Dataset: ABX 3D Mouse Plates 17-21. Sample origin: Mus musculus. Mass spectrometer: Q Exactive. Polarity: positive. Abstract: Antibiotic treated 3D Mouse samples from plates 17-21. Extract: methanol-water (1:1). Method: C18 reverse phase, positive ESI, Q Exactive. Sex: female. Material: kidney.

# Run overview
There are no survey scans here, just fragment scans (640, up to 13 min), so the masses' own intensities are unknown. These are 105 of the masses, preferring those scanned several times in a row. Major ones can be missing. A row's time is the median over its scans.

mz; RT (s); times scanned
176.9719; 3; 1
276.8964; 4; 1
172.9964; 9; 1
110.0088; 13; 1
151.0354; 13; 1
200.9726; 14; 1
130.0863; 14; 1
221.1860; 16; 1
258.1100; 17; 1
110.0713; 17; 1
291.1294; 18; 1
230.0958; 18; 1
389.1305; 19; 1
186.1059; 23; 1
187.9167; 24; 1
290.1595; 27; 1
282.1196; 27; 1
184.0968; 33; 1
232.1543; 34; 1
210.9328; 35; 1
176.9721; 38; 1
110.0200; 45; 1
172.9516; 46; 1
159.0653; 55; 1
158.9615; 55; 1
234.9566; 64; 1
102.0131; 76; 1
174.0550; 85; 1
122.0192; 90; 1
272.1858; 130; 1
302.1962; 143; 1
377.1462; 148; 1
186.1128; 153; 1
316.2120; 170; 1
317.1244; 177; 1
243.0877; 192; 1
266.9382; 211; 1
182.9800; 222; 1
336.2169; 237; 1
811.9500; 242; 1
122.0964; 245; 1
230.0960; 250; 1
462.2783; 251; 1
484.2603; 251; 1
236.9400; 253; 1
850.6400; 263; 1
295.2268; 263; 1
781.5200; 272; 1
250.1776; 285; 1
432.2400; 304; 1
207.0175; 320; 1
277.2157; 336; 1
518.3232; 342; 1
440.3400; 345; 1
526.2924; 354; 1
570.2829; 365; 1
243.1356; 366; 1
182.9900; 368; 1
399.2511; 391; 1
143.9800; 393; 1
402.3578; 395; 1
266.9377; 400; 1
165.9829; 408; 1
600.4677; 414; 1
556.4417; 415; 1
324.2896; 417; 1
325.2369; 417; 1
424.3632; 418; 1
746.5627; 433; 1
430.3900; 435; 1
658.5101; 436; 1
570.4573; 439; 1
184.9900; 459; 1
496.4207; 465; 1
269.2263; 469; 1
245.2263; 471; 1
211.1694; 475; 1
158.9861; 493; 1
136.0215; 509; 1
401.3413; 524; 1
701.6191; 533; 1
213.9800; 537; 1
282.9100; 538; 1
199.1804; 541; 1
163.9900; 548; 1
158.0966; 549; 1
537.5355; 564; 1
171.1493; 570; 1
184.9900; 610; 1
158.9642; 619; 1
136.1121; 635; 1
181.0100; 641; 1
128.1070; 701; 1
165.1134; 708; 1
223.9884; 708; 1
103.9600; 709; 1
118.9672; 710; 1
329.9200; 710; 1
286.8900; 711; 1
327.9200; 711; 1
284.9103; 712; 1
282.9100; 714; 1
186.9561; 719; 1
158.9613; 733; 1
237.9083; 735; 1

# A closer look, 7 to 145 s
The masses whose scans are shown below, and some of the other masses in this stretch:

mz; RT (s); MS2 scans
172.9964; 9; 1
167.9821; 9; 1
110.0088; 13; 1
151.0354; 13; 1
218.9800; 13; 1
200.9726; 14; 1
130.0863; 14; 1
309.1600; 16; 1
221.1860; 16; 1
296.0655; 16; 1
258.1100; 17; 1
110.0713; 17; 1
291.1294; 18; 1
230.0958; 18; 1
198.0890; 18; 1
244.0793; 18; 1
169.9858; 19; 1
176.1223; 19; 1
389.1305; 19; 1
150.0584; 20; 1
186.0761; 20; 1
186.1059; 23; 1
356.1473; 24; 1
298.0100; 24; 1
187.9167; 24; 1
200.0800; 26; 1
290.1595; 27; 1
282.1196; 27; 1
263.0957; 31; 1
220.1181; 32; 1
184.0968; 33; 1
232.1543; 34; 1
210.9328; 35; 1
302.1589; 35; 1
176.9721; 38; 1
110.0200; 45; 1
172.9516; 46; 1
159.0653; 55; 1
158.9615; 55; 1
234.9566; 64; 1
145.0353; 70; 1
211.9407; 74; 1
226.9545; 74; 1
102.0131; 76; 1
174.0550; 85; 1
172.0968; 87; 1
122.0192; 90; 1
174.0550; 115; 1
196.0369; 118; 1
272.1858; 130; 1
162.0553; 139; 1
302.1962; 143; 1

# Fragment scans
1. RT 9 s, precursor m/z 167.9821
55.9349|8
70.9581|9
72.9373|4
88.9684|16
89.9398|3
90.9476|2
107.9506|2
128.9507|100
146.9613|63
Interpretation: Reads as inorganic or metal-containing ion.

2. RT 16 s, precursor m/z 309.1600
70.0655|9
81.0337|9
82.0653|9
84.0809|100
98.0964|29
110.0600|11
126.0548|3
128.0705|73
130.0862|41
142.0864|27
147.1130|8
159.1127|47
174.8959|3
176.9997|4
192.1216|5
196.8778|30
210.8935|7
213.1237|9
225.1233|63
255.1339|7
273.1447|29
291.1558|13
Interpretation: Unassigned.

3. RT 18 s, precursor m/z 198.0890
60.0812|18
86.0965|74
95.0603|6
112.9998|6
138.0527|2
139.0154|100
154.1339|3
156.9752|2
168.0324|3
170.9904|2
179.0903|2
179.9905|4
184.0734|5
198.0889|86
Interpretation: Composition C6H17NO4P+; not identified further.
Peaks: 60.0812 C3H10N+ loss of C3H7O4P; 86.0965 C5H12N+ loss of CH5O4P; 112.9998 CH6O4P+ loss of C5H11N; 139.0154 C3H8O4P+ loss of C3H9N; 184.0734 C5H15NO4P+ loss of CH2; 198.0889 C6H17NO4P+ precursor

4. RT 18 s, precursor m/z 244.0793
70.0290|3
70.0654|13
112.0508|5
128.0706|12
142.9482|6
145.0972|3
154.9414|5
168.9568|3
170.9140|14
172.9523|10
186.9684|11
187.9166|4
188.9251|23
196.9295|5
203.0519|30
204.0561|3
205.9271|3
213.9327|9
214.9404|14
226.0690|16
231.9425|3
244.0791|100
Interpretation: Likely formula C8H15NO6 ([M+Na]+, ion C8H15NNaO6+).

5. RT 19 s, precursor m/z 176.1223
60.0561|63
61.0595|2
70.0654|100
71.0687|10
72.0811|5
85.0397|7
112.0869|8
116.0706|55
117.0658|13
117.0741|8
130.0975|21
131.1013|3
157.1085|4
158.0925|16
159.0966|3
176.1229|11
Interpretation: Tentatively Arginine, NC(N)=NCCCC(N)C(=O)O (C6H14N4O2, [M+H]+). Likely class: Carboxylic acids and derivatives. The selected precursor is its M+1 isotope peak.

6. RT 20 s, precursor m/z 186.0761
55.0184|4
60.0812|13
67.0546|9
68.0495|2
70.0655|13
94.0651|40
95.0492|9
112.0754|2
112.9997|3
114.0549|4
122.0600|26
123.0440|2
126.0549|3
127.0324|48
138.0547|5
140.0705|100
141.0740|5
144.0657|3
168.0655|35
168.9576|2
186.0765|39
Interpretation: Likely formula C8H11NO4 ([M+H]+, ion C8H12NO4+). Likely class: Carboxylic acids and derivatives.
Peaks: 55.0184 C3H3O+ loss of C5H9NO3; 67.0546 C5H7+ loss of C3H5NO4; 70.0655 C4H8N+ loss of C4H4O4; 94.0651 C6H8N+ loss of C2H4O4; 95.0492 C6H7O+ loss of C2H5NO3; 122.0600 C7H8NO+ loss of CH2O2 + H2O; 138.0547 C7H8NO2+ loss of CH4O2; 140.0705 C7H10NO2+ loss of CH2O2; 168.0655 C8H10NO3+ loss of H2O; 186.0765 C8H12NO4+ precursor
Possible structures for C8H11NO4 [M+H]+ (probability): 2-aminooct-4-ynedioic acid, NC(CC#CCCC(=O)O)C(=O)O (0.21); 3-[(E)-2-carboxyethenyl]pyrrolidine-2-carboxylic acid, O=C(O)C=CC1CCNC1C(=O)O (0.04); 2-amino-4-prop-1-ynylpentanedioic acid, CC#CC(CC(N)C(=O)O)C(=O)O (0.04); not listed (0.71)

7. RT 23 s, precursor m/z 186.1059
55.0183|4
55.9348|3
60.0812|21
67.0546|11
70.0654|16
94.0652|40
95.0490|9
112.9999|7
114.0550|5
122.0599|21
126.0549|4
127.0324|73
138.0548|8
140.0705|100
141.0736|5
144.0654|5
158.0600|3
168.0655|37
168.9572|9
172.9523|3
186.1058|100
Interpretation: Composition C8H16N3S+; not identified further. This scan alone may not settle the call.
Peaks: 60.0812 C3H10N+ loss of C5H6N2S; 67.0546 C5H7+ loss of C3H9N3S; 70.0654 C4H8N+ loss of C4H8N2S; 94.0652 C6H8N+ loss of C2H8N2S; 127.0324 C5H7N2S+ loss of C3H9N; 186.1058 C8H16N3S+ precursor
Possible structures for C8H16N3S [M]+ (probability): C[N+](C)(C)CCc1csc(N)n1 (in silico) (0.06); C[N+](C)(C)CCSc1ncc[nH]1 (in silico) (0.05); not listed (0.89)

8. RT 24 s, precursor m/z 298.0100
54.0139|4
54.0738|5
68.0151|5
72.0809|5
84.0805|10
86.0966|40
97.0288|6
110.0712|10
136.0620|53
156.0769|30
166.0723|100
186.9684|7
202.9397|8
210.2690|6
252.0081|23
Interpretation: No confident match or formula.

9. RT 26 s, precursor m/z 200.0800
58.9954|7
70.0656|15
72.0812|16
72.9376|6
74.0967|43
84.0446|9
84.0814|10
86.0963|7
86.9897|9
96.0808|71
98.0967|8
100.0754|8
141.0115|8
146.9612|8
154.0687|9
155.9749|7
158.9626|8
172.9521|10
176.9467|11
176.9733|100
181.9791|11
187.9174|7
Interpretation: Unknown.

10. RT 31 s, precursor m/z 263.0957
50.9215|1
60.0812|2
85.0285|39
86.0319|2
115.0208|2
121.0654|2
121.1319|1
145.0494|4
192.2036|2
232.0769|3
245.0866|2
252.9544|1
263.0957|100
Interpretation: Composition C12H15N4OS+; not identified further.

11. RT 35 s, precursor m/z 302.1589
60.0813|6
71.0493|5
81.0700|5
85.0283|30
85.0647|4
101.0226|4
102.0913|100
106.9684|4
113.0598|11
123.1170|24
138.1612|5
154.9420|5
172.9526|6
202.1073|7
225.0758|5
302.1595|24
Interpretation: Tentatively the lipid CAR 7:2;O2 (C14H23NO6, [M+H]+).
Peaks: 60.0813 C3H10N+; 71.0493 C4H7O+; 81.0700 C6H9+; 85.0283 C4H5O2+; 85.0647 C5H9O+; 101.0226 C4H5O3+; 102.0913 C5H12NO+; 113.0598 C6H9O2+ loss of C8H15NO4; 123.1170 C9H15+ loss of C5H9NO6; 202.1073 C9H16NO4+ loss of C5H8O2; 225.0758 C11H13O5+; 302.1595 C14H24NO6+ precursor

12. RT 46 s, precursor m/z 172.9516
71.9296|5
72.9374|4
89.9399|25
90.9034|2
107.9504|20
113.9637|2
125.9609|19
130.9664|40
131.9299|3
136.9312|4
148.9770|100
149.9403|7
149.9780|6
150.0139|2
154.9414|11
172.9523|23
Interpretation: Reads as inorganic or metal-containing ion.

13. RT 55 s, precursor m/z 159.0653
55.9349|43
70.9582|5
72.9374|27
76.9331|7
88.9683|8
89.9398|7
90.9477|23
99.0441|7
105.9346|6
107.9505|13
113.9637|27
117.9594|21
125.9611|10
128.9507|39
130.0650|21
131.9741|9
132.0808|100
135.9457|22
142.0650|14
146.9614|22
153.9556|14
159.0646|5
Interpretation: Best ion formula, uncertain: C7H11O4+. Much of the strong signal is not assigned to this ion.

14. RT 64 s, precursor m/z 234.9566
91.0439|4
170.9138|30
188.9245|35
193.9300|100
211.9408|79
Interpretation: Reads as inorganic or metal-containing ion.

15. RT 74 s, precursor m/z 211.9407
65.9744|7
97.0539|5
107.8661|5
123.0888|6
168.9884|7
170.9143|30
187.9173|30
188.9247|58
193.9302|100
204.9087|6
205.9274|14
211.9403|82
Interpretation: Reads as inorganic or metal-containing ion.

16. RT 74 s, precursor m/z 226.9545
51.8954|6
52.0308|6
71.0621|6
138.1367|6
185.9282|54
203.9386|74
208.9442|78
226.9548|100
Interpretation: Reads as salt cluster ion.

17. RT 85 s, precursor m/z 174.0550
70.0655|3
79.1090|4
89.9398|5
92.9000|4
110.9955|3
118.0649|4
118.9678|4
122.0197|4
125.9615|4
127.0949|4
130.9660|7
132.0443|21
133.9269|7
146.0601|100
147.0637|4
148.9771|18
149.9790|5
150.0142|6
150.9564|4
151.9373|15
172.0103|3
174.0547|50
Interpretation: Composition C10H8NO2+; not identified further. This scan alone may not settle the call.
Peaks: 118.0649 C8H8N+ loss of C2O2; 132.0443 C8H6NO+ loss of C2H2O; 146.0601 C9H8NO+ loss of CO; 174.0547 C10H8NO2+ precursor

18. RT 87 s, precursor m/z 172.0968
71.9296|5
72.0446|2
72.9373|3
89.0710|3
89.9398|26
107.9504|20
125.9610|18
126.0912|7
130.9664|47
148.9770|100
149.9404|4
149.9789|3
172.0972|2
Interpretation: Composition C8H14NO3+; not identified further. This scan alone may not settle the call. Much of the strong signal is not assigned to this ion.

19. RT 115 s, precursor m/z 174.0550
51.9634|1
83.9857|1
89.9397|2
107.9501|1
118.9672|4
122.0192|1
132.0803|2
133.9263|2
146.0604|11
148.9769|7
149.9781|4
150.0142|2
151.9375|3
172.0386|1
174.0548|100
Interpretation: Best ion formula, uncertain: C10H8NO2+.

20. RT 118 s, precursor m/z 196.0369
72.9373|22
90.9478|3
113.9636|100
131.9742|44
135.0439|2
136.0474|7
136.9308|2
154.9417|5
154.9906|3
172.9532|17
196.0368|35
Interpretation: Reads as inorganic or metal-containing ion.

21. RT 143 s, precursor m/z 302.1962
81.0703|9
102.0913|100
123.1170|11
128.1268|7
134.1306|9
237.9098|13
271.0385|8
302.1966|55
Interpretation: Composition C15H28NO5+; not identified further. This scan alone may not settle the call.
Peaks: 81.0703 C6H9+; 102.0913 C5H12NO+; 123.1170 C9H15+ loss of C6H13NO5; 302.1966 C15H28NO5+ precursor
Possible structures for C15H27NO5 [M+H]+ (probability): CC1(C)CC(OC(=O)CCC(=O)O)CC(C)(C)N1CCO (0.24); not listed (0.76)

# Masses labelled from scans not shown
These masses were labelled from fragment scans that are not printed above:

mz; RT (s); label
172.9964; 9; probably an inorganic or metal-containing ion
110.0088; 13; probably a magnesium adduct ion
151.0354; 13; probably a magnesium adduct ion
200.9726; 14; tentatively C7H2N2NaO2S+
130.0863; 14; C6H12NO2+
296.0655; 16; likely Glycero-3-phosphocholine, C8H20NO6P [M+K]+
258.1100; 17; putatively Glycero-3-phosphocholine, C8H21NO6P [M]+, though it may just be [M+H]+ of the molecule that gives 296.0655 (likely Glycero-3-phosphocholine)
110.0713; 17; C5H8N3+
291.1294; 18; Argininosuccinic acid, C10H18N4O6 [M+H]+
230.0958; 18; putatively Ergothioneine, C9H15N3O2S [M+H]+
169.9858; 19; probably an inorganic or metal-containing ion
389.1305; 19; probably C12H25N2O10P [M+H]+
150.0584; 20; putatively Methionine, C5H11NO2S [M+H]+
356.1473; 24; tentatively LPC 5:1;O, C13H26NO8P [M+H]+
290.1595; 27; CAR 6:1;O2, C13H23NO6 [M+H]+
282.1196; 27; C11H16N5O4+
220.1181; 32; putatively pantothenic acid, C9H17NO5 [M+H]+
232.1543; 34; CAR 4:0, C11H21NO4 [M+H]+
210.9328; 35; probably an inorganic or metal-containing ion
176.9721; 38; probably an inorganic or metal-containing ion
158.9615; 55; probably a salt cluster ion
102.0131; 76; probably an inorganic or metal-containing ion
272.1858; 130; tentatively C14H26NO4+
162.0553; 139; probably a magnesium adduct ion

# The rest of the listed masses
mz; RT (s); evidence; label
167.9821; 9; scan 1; probably an inorganic or metal-containing ion
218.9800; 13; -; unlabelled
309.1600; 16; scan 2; unlabelled
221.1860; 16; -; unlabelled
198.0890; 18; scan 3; C6H17NO4P+
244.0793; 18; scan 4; probably C8H15NO6 [M+Na]+
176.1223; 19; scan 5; perhaps an isotope peak of C6H15N4O2+
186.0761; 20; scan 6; probably C8H11NO4 [M+H]+
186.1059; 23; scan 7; probably C8H16N3S+
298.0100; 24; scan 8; unlabelled
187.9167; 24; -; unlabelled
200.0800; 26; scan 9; unlabelled
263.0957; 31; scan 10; probably C12H15N4OS+
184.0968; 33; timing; probably [M+H-2H2O]+ of the molecule that gives 220.1181 (putatively pantothenic acid)
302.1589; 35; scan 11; tentatively CAR 7:2;O2, C14H23NO6 [M+H]+
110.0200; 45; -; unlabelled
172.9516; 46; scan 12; probably an inorganic or metal-containing ion
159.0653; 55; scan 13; tentatively C7H11O4+ (the spectrum may be mixed)
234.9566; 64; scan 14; probably an inorganic or metal-containing ion
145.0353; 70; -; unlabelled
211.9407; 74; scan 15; probably an inorganic or metal-containing ion
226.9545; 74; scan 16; probably a salt cluster ion
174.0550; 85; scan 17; probably C10H8NO2+
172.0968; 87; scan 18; probably C8H14NO3+ (the spectrum may be mixed)
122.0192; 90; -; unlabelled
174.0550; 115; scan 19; tentatively C10H8NO2+
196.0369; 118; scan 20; probably an inorganic or metal-containing ion
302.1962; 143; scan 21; probably C15H28NO5+

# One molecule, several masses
- At 32 s, 2 masses probably come from one molecule, putatively pantothenic acid (C9H17NO5): 220.1181 [M+H]+ and 184.0968 [M+H-2H2O]+.